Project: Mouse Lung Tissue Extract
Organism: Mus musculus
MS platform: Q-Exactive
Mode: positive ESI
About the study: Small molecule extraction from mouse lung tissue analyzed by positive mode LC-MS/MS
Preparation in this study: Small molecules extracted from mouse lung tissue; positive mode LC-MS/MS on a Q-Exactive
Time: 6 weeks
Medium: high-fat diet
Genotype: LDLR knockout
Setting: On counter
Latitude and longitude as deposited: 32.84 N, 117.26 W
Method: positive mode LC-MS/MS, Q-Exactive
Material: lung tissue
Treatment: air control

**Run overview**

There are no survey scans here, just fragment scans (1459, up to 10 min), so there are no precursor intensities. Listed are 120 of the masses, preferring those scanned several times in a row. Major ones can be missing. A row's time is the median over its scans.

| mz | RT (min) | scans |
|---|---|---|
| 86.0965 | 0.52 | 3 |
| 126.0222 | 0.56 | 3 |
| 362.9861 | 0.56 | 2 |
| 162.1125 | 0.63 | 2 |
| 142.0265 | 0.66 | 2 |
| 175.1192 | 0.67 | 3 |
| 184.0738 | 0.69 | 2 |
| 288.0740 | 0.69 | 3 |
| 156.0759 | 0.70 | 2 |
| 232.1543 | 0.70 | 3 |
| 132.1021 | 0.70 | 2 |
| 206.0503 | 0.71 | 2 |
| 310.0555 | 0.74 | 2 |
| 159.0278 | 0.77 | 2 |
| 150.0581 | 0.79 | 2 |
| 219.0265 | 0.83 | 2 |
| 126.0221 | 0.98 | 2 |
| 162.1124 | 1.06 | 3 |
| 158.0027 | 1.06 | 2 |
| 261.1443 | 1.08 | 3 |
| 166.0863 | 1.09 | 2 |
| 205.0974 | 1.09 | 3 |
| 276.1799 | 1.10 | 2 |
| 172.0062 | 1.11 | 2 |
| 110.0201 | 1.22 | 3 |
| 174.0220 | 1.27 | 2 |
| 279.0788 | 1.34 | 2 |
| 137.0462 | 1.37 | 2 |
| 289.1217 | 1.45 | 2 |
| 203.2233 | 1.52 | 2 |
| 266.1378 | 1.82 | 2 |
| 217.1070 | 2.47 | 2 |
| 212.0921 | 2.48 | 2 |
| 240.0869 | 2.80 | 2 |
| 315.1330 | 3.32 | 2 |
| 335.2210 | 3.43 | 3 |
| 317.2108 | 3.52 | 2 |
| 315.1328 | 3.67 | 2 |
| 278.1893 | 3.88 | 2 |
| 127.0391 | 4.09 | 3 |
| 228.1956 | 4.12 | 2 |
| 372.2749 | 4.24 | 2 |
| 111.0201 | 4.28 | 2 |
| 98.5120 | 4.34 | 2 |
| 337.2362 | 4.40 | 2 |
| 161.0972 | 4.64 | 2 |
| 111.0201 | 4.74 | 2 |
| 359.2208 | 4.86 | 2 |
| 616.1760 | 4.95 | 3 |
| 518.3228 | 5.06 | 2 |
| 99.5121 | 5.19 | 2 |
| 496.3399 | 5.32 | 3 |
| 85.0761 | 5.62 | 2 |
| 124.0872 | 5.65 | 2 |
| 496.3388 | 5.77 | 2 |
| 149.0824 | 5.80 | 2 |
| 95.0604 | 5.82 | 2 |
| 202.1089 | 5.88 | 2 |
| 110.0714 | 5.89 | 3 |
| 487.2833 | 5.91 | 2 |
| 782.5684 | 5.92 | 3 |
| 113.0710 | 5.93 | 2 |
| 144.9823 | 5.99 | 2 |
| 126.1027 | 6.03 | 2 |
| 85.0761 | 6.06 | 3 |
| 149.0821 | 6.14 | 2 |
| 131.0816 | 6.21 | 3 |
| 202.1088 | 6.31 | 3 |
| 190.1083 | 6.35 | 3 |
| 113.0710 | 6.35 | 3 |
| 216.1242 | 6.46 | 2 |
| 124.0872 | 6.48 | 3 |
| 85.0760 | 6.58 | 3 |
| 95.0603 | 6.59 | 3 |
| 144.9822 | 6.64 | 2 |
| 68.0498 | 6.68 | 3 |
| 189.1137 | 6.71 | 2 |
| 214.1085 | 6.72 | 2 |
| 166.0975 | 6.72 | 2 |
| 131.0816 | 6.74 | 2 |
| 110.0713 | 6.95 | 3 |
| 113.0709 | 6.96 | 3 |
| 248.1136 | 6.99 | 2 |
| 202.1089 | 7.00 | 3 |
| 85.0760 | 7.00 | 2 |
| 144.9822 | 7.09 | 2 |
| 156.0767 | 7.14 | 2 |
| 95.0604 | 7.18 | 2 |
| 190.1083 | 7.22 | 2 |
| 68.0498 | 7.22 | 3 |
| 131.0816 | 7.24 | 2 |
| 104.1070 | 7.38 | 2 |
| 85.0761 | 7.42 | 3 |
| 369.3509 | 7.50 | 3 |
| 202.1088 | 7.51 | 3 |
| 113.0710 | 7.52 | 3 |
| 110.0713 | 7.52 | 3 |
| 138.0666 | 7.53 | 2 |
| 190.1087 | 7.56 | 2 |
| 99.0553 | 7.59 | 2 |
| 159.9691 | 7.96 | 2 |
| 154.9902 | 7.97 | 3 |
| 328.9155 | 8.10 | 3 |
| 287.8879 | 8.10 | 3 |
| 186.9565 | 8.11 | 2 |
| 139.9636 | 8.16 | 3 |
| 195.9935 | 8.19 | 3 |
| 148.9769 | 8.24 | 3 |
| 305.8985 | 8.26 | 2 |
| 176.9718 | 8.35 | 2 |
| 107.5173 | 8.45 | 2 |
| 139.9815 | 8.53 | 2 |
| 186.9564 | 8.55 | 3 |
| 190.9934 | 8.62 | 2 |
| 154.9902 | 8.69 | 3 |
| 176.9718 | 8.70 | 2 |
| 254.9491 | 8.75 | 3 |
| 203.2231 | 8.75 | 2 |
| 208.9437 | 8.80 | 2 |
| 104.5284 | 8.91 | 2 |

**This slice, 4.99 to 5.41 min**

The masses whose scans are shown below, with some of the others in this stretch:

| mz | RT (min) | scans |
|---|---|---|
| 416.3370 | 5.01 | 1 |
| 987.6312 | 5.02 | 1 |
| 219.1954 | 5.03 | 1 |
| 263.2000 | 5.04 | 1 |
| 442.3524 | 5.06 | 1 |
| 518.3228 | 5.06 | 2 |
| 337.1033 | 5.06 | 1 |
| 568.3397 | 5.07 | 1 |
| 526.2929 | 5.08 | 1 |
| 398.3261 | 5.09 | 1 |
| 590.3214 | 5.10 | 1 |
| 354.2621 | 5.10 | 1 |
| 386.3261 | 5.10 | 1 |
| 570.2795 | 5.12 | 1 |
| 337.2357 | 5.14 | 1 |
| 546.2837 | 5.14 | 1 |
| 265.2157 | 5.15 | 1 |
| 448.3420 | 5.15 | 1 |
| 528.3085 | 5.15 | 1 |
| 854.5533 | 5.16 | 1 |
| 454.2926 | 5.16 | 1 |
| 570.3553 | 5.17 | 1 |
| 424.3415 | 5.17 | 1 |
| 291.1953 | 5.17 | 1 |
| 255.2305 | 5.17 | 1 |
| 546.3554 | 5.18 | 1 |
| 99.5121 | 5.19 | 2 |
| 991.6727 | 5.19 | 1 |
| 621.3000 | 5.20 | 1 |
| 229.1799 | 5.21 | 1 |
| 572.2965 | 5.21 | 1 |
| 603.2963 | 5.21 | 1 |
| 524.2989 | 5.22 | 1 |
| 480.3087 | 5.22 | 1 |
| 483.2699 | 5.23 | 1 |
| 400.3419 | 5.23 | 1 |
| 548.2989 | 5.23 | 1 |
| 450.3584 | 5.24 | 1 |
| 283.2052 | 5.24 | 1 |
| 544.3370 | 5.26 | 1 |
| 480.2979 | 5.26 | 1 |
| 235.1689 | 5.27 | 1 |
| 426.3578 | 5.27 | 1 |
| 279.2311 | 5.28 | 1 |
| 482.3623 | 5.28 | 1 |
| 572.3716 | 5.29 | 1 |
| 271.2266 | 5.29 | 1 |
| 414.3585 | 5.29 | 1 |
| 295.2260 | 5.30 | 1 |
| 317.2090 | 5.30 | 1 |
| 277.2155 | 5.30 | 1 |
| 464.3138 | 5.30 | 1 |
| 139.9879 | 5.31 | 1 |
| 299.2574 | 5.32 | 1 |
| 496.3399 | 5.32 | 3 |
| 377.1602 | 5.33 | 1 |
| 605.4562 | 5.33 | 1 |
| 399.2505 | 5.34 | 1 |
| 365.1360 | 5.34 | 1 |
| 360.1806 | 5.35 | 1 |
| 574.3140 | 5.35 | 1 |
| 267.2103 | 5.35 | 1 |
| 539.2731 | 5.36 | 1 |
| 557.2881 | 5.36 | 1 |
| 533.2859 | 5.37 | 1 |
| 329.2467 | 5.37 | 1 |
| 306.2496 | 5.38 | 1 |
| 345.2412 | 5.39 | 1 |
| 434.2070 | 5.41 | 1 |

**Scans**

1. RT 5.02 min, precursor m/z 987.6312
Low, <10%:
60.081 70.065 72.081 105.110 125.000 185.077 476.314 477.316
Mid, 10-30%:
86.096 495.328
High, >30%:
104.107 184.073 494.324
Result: Best ion formula, uncertain: C48H97N2O14P2+. Class: Glycerophospholipids.
Peaks:
  m/z 86.096 C5H12N+
  m/z 104.107 C5H14NO+
  m/z 184.073 C5H15NO4P+

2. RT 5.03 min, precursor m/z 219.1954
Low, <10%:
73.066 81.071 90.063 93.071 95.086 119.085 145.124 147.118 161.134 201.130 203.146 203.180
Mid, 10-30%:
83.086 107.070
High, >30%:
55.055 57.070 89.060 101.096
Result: Likely formula C12H26O3 ([M+H]+, ion C12H27O3+). Class: Organooxygen compounds.
Ranked candidates for C12H26O3 [M+H]+:
  1-[2-(2-butoxyethoxy)ethoxy]butane, CCCCOCCOCCOCCCC: 0.48
  not listed: 0.52
Peaks:
  m/z 55.055 C4H7+
  m/z 57.070 C4H9+
  m/z 73.066 C4H9O+
  m/z 81.071 C6H9+
  m/z 83.086 C6H11+
  m/z 93.071 C7H9+
  m/z 95.086 C7H11+
  m/z 101.096 C6H13O+
  m/z 107.070 C4H11O3+

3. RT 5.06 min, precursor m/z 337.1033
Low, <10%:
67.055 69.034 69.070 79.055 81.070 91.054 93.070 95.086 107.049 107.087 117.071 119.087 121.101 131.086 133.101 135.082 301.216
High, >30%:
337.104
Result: By mass alone: 133.101 C10H13+, 131.086 C10H11+, 121.101 C9H13+, 95.086 C7H11+, 93.070 C7H9+, 91.054 C7H7+, 81.070 C6H9+, 79.055 C6H7+, 69.070 C5H9+, 67.055 C5H7+. Commonly read as 91.054 (benzyl or tropylium), though other structures fit.

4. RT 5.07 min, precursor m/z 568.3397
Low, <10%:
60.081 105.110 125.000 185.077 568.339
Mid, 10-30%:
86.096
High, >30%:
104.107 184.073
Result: Level 3: LPC 22:6 | C30H50NO7P | [M+H]+.
Peaks:
  m/z 60.081 C3H10N+
  m/z 86.096 C5H12N+
  m/z 104.107 C5H14NO+
  m/z 125.000 C2H6O4P+
  m/z 184.073 C5H15NO4P+
  m/z 568.339 precursor

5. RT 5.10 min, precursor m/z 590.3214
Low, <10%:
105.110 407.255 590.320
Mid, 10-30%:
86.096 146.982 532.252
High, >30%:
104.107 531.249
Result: Appears at about the same time as scan 4, and together they fit one molecule, C30H50NO7P, as [M+H]+ there and [M+Na]+ here. A weak lead: LPC 22:6, C30H50NO7P, [M+Na]+.
Peaks:
  m/z 86.096 C5H12N+
  m/z 104.107 C5H14NO+
  m/z 146.982 C2H5NaO4P+
  m/z 531.249 C27H41NaO7P+ (C3H9N lost)
  m/z 590.320 precursor

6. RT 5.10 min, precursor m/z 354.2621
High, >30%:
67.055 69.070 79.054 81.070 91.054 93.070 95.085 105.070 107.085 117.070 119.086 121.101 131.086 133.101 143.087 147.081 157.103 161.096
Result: Likely formula C20H32O4 ([M+NH4]+, ion C20H36NO4+). Class: Fatty Acyls.
Peaks:
  m/z 67.055 C5H7+
  m/z 69.070 C5H9+
  m/z 79.054 C6H7+
  m/z 81.070 C6H9+
  m/z 91.054 C7H7+
  m/z 93.070 C7H9+
  m/z 95.085 C7H11+
  m/z 105.070 C8H9+
  m/z 107.085 C8H11+
  m/z 117.070 C9H9+
  m/z 119.086 C9H11+
  m/z 121.101 C9H13+
  m/z 131.086 C10H11+
  m/z 133.101 C10H13+
  m/z 147.081 C10H11O+
  m/z 161.096 C11H13O+

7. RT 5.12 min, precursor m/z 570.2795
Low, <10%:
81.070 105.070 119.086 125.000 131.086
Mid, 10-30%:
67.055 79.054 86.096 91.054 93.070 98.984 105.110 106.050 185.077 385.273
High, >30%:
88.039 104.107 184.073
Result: A weak lead: LPS 22:6, C28H44NO9P, [M+H]+.
Peaks:
  m/z 67.055 C5H7+
  m/z 79.054 C6H7+
  m/z 81.070 C6H9+
  m/z 86.096 C5H12N+
  m/z 88.039 C3H6NO2+
  m/z 91.054 C7H7+
  m/z 93.070 C7H9+
  m/z 98.984 H4O4P+
  m/z 104.107 C5H14NO+
  m/z 105.070 C8H9+
  m/z 106.050 C3H8NO3+
  m/z 119.086 C9H11+
  m/z 125.000 C2H6O4P+
  m/z 131.086 C10H11+
  m/z 184.073 C5H15NO4P+

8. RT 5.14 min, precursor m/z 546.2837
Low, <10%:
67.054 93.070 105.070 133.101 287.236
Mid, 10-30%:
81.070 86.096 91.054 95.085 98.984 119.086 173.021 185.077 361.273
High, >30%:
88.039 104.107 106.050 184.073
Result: A weak lead: LPS 20:4, C26H44NO9P, [M+H]+.
Peaks:
  m/z 67.054 C5H7+
  m/z 81.070 C6H9+
  m/z 86.096 C5H12N+
  m/z 88.039 C3H6NO2+
  m/z 91.054 C7H7+
  m/z 93.070 C7H9+
  m/z 95.085 C7H11+
  m/z 98.984 H4O4P+
  m/z 104.107 C5H14NO+
  m/z 105.070 C8H9+
  m/z 106.050 C3H8NO3+
  m/z 119.086 C9H11+
  m/z 133.101 C10H13+
  m/z 173.021 C3H10O6P+
  m/z 184.073 C5H15NO4P+
  m/z 287.236 C20H31O+
  m/z 361.273 C23H37O3+

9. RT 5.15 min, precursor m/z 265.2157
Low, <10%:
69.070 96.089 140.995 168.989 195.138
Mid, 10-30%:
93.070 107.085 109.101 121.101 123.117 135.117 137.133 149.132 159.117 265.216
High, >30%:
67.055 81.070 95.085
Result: Ion formula C17H29O2+; adduct and structure open.
Peaks:
  m/z 67.055 C5H7+
  m/z 69.070 C5H9+
  m/z 81.070 C6H9+
  m/z 93.070 C7H9+
  m/z 95.085 C7H11+
  m/z 107.085 C8H11+
  m/z 109.101 C8H13+
  m/z 121.101 C9H13+
  m/z 123.117 C9H15+
  m/z 135.117 C10H15+
  m/z 137.133 C10H17+
  m/z 149.132 C11H17+
  m/z 195.138 C12H19O2+ (C5H10 lost)
  m/z 265.216 precursor

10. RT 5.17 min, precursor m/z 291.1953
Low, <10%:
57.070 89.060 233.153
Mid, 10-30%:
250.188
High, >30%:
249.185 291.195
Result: Ion formula C18H27O3+; adduct and structure open.
Peaks:
  m/z 249.185 C16H25O2+ (C2H2O lost)
  m/z 291.195 precursor

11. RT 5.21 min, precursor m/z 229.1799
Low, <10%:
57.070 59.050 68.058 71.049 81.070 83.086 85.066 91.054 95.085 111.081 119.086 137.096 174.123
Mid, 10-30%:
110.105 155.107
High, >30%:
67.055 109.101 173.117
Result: Likely formula C13H24O3 ([M+H]+, ion C13H25O3+).
Ranked candidates for C13H24O3 [M+H]+:
  butyl 8-oxononanoate, CCCCOC(=O)CCCCCCC(C)=O: 0.11
  5-(butoxymethyl)-3-butyloxolan-2-one, CCCCOCC1CC(CCCC)C(=O)O1: 0.03
  not listed: 0.86
Peaks:
  m/z 57.070 C4H9+
  m/z 67.055 C5H7+
  m/z 81.070 C6H9+
  m/z 83.086 C6H11+
  m/z 95.085 C7H11+
  m/z 109.101 C8H13+
  m/z 119.086 C9H11+
  m/z 155.107 C9H15O2+ (C4H10O lost)
  m/z 173.117 C9H17O3+ (C4H8 lost)

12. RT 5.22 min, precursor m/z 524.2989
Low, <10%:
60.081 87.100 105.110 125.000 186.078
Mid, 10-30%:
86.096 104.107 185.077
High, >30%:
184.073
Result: A weak lead: PC 16:1;O, C24H46NO9P, [M+H]+.
Peaks:
  m/z 86.096 C5H12N+
  m/z 104.107 C5H14NO+
  m/z 125.000 C2H6O4P+
  m/z 184.073 C5H15NO4P+

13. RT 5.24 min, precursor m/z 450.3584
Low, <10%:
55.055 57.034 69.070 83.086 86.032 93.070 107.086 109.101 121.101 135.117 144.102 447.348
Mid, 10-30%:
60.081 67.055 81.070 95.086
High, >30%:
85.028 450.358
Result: Ion formula C27H48NO4+; adduct and structure open. Class: Fatty Acyls.
Peaks:
  m/z 60.081 C3H10N+
  m/z 67.055 C5H7+
  m/z 69.070 C5H9+
  m/z 81.070 C6H9+
  m/z 85.028 C4H5O2+
  m/z 95.086 C7H11+
  m/z 109.101 C8H13+
  m/z 144.102 C7H14NO2+
  m/z 450.358 precursor

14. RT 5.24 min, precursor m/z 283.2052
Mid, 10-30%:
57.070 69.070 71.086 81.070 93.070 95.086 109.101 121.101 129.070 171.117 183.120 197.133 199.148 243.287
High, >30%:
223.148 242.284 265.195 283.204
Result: Ion formula C20H27O+; adduct and structure open.
Ranked candidates for C20H28O2 [M+H-H2O]+:
  CC(C)c1ccc2c(c1)CC(O)C1C(C)(C=O)CCCC21C: 0.08
  C=C1C2CC(O)c3cc(C(C)C)ccc3C2(C)CCC1(C)O: 0.05
  not listed: 0.87
Peaks:
  m/z 57.070 C4H9+
  m/z 69.070 C5H9+
  m/z 71.086 C5H11+
  m/z 81.070 C6H9+
  m/z 93.070 C7H9+
  m/z 95.086 C7H11+
  m/z 109.101 C8H13+
  m/z 121.101 C9H13+
  m/z 129.070 C10H9+
  m/z 171.117 C13H15+
  m/z 197.133 C15H17+ (C5H10O lost)
  m/z 199.148 C15H19+ (C5H8O lost)
  m/z 223.148 C17H19+ (C3H8O lost)
  m/z 265.195 C20H25+ (H2O lost)
  m/z 283.204 precursor

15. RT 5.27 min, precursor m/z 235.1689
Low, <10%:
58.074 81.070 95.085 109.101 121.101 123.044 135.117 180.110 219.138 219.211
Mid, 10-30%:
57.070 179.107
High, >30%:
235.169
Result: Ion formula C15H23O2+; adduct and structure open.
Peaks:
  m/z 57.070 C4H9+
  m/z 123.044 C7H7O2+
  m/z 179.107 C11H15O2+ (C4H8 lost)
  m/z 235.169 precursor

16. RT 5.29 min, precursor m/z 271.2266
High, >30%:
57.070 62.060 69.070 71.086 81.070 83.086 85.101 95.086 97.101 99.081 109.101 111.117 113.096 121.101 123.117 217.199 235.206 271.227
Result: Ion formula C16H31O3+; adduct and structure open. Class: Fatty Acyls.
Peaks:
  m/z 57.070 C4H9+
  m/z 69.070 C5H9+
  m/z 71.086 C5H11+
  m/z 81.070 C6H9+
  m/z 83.086 C6H11+
  m/z 85.101 C6H13+
  m/z 95.086 C7H11+
  m/z 97.101 C7H13+
  m/z 99.081 C6H11O+
  m/z 109.101 C8H13+
  m/z 111.117 C8H15+
  m/z 113.096 C7H13O+
  m/z 121.101 C9H13+
  m/z 123.117 C9H15+
  m/z 235.206 C16H27O+ (2 H2O lost)
  m/z 271.227 precursor

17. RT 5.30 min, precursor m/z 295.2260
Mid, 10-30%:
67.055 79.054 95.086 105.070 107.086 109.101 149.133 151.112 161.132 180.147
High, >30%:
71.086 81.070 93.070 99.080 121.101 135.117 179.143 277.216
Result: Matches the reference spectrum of FA 18:3;O: C18H30O3, ion [M+H]+. Class: fatty acid.
Peaks:
  m/z 67.055 C5H7+
  m/z 71.086 C5H11+
  m/z 79.054 C6H7+
  m/z 81.070 C6H9+
  m/z 93.070 C7H9+
  m/z 95.086 C7H11+
  m/z 99.080 C6H11O+
  m/z 105.070 C8H9+
  m/z 107.086 C8H11+
  m/z 109.101 C8H13+
  m/z 121.101 C9H13+
  m/z 135.117 C10H15+
  m/z 149.133 C11H17+
  m/z 151.112 C10H15O+
  m/z 161.132 C12H17+
  m/z 179.143 C12H19O+
  m/z 277.216 C18H29O2+ (H2O lost)

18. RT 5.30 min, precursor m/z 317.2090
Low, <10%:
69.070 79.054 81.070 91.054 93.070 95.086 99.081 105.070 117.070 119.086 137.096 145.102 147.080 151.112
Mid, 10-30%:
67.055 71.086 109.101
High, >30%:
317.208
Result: Comes out with scan 17, and the two masses fit one molecule, C18H30O3, as [M+H]+ there and [M+Na]+ here. The ion is then C18H30NaO3+.
Peaks:
  m/z 67.055 C5H7+
  m/z 69.070 C5H9+
  m/z 71.086 C5H11+
  m/z 79.054 C6H7+
  m/z 81.070 C6H9+
  m/z 91.054 C7H7+
  m/z 93.070 C7H9+
  m/z 95.086 C7H11+
  m/z 99.081 C6H11O+
  m/z 105.070 C8H9+
  m/z 109.101 C8H13+
  m/z 117.070 C9H9+
  m/z 119.086 C9H11+
  m/z 137.096 C9H13O+
  m/z 145.102 C11H13+
  m/z 147.080 C10H11O+
  m/z 151.112 C10H15O+
  m/z 317.208 precursor

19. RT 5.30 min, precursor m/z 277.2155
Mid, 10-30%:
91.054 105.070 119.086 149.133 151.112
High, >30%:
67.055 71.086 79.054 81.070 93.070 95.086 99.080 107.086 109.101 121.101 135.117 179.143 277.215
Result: Comes out with scan 17, and together they fit one molecule, C18H30O3, as [M+H]+ there and [M+H-H2O]+ here. So this ion is probably C18H29O2+.
Peaks:
  m/z 67.055 C5H7+
  m/z 71.086 C5H11+
  m/z 79.054 C6H7+
  m/z 81.070 C6H9+
  m/z 91.054 C7H7+
  m/z 93.070 C7H9+
  m/z 95.086 C7H11+
  m/z 99.080 C6H11O+
  m/z 105.070 C8H9+
  m/z 107.086 C8H11+
  m/z 109.101 C8H13+
  m/z 119.086 C9H11+
  m/z 121.101 C9H13+
  m/z 135.117 C10H15+
  m/z 149.133 C11H17+
  m/z 151.112 C10H15O+
  m/z 179.143 C12H19O+ (C6H10O lost)
  m/z 277.215 precursor

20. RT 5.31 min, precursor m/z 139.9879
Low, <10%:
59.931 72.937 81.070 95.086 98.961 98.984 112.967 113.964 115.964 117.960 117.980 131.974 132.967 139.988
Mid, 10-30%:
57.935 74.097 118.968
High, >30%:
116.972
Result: Reads as inorganic or metal-containing ion.

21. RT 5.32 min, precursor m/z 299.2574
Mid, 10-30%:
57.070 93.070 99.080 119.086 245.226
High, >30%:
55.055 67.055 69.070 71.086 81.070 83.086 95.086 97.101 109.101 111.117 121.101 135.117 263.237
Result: Ion formula C18H35O3+; adduct and structure open.
Peaks:
  m/z 55.055 C4H7+
  m/z 57.070 C4H9+
  m/z 67.055 C5H7+
  m/z 69.070 C5H9+
  m/z 71.086 C5H11+
  m/z 81.070 C6H9+
  m/z 83.086 C6H11+
  m/z 93.070 C7H9+
  m/z 95.086 C7H11+
  m/z 97.101 C7H13+
  m/z 99.080 C6H11O+
  m/z 109.101 C8H13+
  m/z 111.117 C8H15+
  m/z 119.086 C9H11+
  m/z 121.101 C9H13+
  m/z 135.117 C10H15+
  m/z 245.226 C18H29+ (3 H2O lost)
  m/z 263.237 C18H31O+ (2 H2O lost)

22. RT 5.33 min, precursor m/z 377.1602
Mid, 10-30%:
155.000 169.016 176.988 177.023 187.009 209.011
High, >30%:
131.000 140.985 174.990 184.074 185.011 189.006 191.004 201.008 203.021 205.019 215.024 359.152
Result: Reads as metal adduct ion.

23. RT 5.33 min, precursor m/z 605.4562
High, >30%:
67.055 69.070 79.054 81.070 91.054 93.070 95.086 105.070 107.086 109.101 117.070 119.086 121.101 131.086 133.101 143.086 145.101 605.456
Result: Best ion formula, uncertain: C40H61O4+.
Peaks:
  m/z 67.055 C5H7+
  m/z 69.070 C5H9+
  m/z 79.054 C6H7+
  m/z 81.070 C6H9+
  m/z 91.054 C7H7+
  m/z 93.070 C7H9+
  m/z 95.086 C7H11+
  m/z 105.070 C8H9+
  m/z 107.086 C8H11+
  m/z 109.101 C8H13+
  m/z 117.070 C9H9+
  m/z 119.086 C9H11+
  m/z 121.101 C9H13+
  m/z 131.086 C10H11+
  m/z 133.101 C10H13+
  m/z 143.086 C11H11+
  m/z 145.101 C11H13+
  m/z 605.456 precursor

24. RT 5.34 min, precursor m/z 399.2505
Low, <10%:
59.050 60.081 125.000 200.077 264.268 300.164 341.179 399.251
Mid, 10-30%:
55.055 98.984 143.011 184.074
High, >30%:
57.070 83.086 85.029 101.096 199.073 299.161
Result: Best structure, with high confidence: Tri(butoxyethyl)phosphate, CCCCOCCOP(=O)(OCCOCCCC)OCCOCCCC (C18H39O7P, [M+H]+). Class: Organic phosphoric acids and derivatives.
Ranked candidates for C18H39O7P [M+H]+:
  Tri(butoxyethyl)phosphate, CCCCOCCOP(=O)(OCCOCCCC)OCCOCCCC: 0.92
  not listed: 0.08
Peaks:
  m/z 55.055 C4H7+
  m/z 57.070 C4H9+ from *CCCC
  m/z 59.050 C3H7O+
  m/z 83.086 C6H11+
  m/z 85.029 C4H5O2+
  m/z 98.984 H4O4P+
  m/z 101.096 C6H13O+ from *CCOCCCC
  m/z 125.000 C2H6O4P+
  m/z 143.011 C2H8O5P+
  m/z 199.073 C6H16O5P+
  m/z 299.161 C12H28O6P+ from *OP(=O)(OCCOCCCC)OCCOCCCC
  m/z 399.251 precursor

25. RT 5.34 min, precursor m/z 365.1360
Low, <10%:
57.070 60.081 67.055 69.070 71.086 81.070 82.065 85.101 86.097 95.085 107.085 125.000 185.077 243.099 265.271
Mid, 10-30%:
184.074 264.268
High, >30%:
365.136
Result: By mass alone: 95.085 C7H11+, 86.097 C5H12N+, 71.086 C5H11+, 57.070 C4H9+.

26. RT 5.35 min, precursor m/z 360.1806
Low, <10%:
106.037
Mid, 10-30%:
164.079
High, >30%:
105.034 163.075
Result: Tentatively Di(propylene glycol) dibenzoate, CC(COCC(C)OC(=O)c1ccccc1)OC(=O)c1ccccc1 (C20H22O5, [M+NH4]+). Class: Benzene and substituted derivatives.
Ranked candidates for C20H22O5 [M+NH4]+:
  Di(propylene glycol) dibenzoate, CC(COCC(C)OC(=O)c1ccccc1)OC(=O)c1ccccc1: 0.63
  2-(2-benzoyloxypropoxy)propyl benzoate, CC(COC(=O)c1ccccc1)OCC(C)OC(=O)c1ccccc1: 0.14
  2-(1-benzoyloxypropan-2-yloxy)propyl benzoate, CC(COC(=O)c1ccccc1)OC(C)COC(=O)c1ccccc1: 0.06
  3-(3-benzoyloxypropoxy)propyl benzoate, O=C(OCCCOCCCOC(=O)c1ccccc1)c1ccccc1: 0.04
  not listed: 0.13
Peaks:
  m/z 105.034 C7H5O+
  m/z 163.075 C10H11O2+

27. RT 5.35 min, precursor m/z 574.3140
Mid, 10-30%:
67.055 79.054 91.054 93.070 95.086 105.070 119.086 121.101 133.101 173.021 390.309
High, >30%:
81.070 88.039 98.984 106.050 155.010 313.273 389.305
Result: A weak lead: LPS 22:4, C28H48NO9P, [M+H]+.
Peaks:
  m/z 67.055 C5H7+
  m/z 79.054 C6H7+
  m/z 81.070 C6H9+
  m/z 88.039 C3H6NO2+
  m/z 91.054 C7H7+
  m/z 93.070 C7H9+
  m/z 95.086 C7H11+
  m/z 98.984 H4O4P+
  m/z 105.070 C8H9+
  m/z 106.050 C3H8NO3+
  m/z 119.086 C9H11+
  m/z 121.101 C9H13+
  m/z 133.101 C10H13+
  m/z 155.010 C3H8O5P+
  m/z 173.021 C3H10O6P+
  m/z 313.273 C19H37O3+
  m/z 389.305 C25H41O3+

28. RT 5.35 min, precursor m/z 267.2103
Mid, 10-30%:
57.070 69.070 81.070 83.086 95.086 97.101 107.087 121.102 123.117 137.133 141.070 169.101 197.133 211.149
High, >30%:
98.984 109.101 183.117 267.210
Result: Best ion formula, uncertain: C20H27+.
Peaks:
  m/z 57.070 C4H9+
  m/z 69.070 C5H9+
  m/z 81.070 C6H9+
  m/z 83.086 C6H11+
  m/z 95.086 C7H11+
  m/z 97.101 C7H13+
  m/z 107.087 C8H11+
  m/z 109.101 C8H13+
  m/z 121.102 C9H13+
  m/z 123.117 C9H15+
  m/z 137.133 C10H17+
  m/z 141.070 C11H9+
  m/z 169.101 C13H13+ (C7H14 lost)
  m/z 183.117 C14H15+ (C6H12 lost)
  m/z 197.133 C15H17+ (C5H10 lost)
  m/z 211.149 C16H19+ (C4H8 lost)
  m/z 267.210 precursor

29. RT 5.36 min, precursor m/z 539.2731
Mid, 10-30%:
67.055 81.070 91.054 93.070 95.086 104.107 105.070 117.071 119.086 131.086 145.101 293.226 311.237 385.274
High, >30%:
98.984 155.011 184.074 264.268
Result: By mass alone: 145.101 C11H13+, 131.086 C10H11+, 119.086 C9H11+, 105.070 C8H9+, 104.107 C5H14NO+, 95.086 C7H11+, 93.070 C7H9+, 91.054 C7H7+, 81.070 C6H9+, 67.055 C5H7+. Commonly read as 104.107 (choline), 91.054 (benzyl or tropylium), though other structures fit.

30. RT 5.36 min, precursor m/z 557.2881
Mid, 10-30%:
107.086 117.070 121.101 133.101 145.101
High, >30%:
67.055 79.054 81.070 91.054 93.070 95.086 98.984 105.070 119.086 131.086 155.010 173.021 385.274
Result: A weak lead: LPG 22:6, C28H45O9P, [M+H]+.
Peaks:
  m/z 67.055 C5H7+
  m/z 79.054 C6H7+
  m/z 81.070 C6H9+
  m/z 91.054 C7H7+
  m/z 93.070 C7H9+
  m/z 95.086 C7H11+
  m/z 98.984 H4O4P+
  m/z 105.070 C8H9+
  m/z 107.086 C8H11+
  m/z 117.070 C9H9+
  m/z 119.086 C9H11+
  m/z 121.101 C9H13+
  m/z 131.086 C10H11+
  m/z 133.101 C10H13+
  m/z 145.101 C11H13+
  m/z 155.010 C3H8O5P+
  m/z 173.021 C3H10O6P+

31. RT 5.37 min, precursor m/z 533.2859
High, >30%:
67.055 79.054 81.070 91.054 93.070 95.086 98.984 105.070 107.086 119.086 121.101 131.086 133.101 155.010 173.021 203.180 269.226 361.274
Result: A weak lead: LPG 20:4, C26H45O9P, [M+H]+.
Peaks:
  m/z 67.055 C5H7+
  m/z 79.054 C6H7+
  m/z 81.070 C6H9+
  m/z 91.054 C7H7+
  m/z 93.070 C7H9+
  m/z 95.086 C7H11+
  m/z 98.984 H4O4P+
  m/z 105.070 C8H9+
  m/z 107.086 C8H11+
  m/z 119.086 C9H11+
  m/z 121.101 C9H13+
  m/z 131.086 C10H11+
  m/z 133.101 C10H13+
  m/z 155.010 C3H8O5P+
  m/z 173.021 C3H10O6P+
  m/z 203.180 C15H23+
  m/z 269.226 C20H29+
  m/z 361.274 C23H37O3+

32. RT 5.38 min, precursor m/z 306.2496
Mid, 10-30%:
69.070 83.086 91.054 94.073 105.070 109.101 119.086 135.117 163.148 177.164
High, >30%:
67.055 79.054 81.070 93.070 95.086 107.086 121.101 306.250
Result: By mass alone: 109.101 C8H13+, 105.070 C8H9+, 95.086 C7H11+, 93.070 C7H9+, 91.054 C7H7+, 83.086 C6H11+, 81.070 C6H9+, 79.054 C6H7+, 69.070 C5H9+, 67.055 C5H7+. Commonly read as 91.054 (benzyl or tropylium), though other structures fit.

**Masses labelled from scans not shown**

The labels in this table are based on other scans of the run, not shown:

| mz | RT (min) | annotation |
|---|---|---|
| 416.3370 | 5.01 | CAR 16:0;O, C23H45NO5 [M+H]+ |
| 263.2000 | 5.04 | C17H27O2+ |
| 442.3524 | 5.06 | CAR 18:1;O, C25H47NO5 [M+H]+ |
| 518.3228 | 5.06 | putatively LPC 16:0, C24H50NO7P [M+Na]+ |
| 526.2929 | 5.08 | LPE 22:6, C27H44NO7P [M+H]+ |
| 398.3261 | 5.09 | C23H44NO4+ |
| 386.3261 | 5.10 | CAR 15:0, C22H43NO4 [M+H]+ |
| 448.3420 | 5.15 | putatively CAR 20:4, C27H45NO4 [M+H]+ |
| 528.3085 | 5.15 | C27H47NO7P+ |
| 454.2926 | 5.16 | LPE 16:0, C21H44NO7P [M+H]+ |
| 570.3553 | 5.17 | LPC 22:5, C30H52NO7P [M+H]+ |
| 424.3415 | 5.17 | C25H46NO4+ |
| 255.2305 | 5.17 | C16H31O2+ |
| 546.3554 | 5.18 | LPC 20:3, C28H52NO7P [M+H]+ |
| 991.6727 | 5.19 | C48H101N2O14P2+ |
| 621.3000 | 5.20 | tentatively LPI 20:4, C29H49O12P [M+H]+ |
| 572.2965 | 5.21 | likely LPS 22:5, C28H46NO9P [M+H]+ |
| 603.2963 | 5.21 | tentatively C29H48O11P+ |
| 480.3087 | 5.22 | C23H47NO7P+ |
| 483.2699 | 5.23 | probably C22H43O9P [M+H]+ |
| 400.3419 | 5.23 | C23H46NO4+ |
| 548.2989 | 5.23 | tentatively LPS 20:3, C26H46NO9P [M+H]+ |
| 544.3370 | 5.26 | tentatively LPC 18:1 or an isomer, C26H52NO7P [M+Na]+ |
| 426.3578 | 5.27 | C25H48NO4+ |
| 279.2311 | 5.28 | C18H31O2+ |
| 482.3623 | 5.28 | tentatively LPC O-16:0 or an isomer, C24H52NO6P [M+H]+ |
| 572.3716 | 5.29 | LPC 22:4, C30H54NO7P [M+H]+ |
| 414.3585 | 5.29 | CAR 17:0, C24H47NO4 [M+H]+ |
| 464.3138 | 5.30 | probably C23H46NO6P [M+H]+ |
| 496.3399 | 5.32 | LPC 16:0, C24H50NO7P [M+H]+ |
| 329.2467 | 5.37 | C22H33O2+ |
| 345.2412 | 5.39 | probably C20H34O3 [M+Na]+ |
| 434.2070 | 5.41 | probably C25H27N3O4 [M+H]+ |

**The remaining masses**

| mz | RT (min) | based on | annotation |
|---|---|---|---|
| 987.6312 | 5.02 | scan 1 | tentatively C48H97N2O14P2+ |
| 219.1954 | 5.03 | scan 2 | probably C12H26O3 [M+H]+ |
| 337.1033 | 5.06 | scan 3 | unassigned |
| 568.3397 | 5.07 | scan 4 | LPC 22:6, C30H50NO7P [M+H]+ |
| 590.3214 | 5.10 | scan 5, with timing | probably [M+Na]+ of the molecule that gives 568.3397 (LPC 22:6) |
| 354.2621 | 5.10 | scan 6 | probably C20H32O4 [M+NH4]+ |
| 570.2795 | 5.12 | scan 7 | tentatively LPS 22:6, C28H44NO9P [M+H]+ |
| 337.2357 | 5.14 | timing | probably [M+H]+ of the molecule that gives 354.2621 (C20H32O4) |
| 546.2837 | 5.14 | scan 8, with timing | tentatively LPS 20:4, C26H44NO9P [M+H]+, though it may just be [M+Na]+ of the molecule that gives 524.2989 (tentatively PC 16:1;O) |
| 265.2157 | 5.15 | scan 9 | C17H29O2+ |
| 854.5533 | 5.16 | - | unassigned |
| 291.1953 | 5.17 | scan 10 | C18H27O3+ |
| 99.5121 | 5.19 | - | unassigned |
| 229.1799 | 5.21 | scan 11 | probably C13H24O3 [M+H]+ |
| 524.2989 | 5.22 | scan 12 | tentatively PC 16:1;O, C24H46NO9P [M+H]+ |
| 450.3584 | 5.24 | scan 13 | C27H48NO4+ |
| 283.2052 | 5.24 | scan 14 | C20H27O+ |
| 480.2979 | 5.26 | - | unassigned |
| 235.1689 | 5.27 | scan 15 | C15H23O2+ |
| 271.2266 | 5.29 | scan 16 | C16H31O3+ |
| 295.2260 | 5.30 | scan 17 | putatively FA 18:3;O, C18H30O3 [M+H]+ |
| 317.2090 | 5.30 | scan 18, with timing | probably [M+Na]+ of the molecule that gives 295.2260 (putatively FA 18:3;O) |
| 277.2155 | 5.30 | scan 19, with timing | probably [M+H-H2O]+ of the molecule that gives 295.2260 (putatively FA 18:3;O) |
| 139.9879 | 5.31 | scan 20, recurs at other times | probably an inorganic or metal-containing ion (perhaps background, or a peak's tail) |
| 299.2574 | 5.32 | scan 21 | C18H35O3+ |
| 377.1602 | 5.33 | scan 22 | probably a metal adduct ion |
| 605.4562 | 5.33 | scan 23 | tentatively C40H61O4+ |
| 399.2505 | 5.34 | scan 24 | Tri(butoxyethyl)phosphate, C18H39O7P [M+H]+, usually a lab contaminant |
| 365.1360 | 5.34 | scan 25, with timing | probably [M+Na]+ of the molecule that gives 360.1806 (tentatively Di(propylene glycol) dibenzoate), usually a lab contaminant |
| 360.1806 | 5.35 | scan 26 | tentatively Di(propylene glycol) dibenzoate, C20H22O5 [M+NH4]+, usually a lab contaminant |
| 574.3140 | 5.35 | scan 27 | tentatively LPS 22:4, C28H48NO9P [M+H]+ |
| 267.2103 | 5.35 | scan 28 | tentatively C20H27+ |
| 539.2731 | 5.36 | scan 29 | unassigned |
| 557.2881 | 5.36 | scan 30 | tentatively LPG 22:6, C28H45O9P [M+H]+ |
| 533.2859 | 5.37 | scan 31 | tentatively LPG 20:4, C26H45O9P [M+H]+ |
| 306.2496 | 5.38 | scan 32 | unassigned |

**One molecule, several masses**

- At 5.07 min, 2 masses probably come from one molecule, LPC 22:6 (C30H50NO7P): 568.3397 [M+H]+ and 590.3214 [M+Na]+.
- At 5.10 min, 2 masses probably come from one molecule, C20H32O4: 354.2621 [M+NH4]+ and 337.2357 [M+H]+.
- At 5.30 min, 3 masses probably come from one molecule, putatively FA 18:3;O (C18H30O3): 295.2260 [M+H]+, 317.2090 [M+Na]+ and 277.2155 [M+H-H2O]+.
- At 5.35 min, 2 masses probably come from one molecule, tentatively Di(propylene glycol) dibenzoate (C20H22O5), usually a lab contaminant: 360.1806 [M+NH4]+ and 365.1360 [M+Na]+.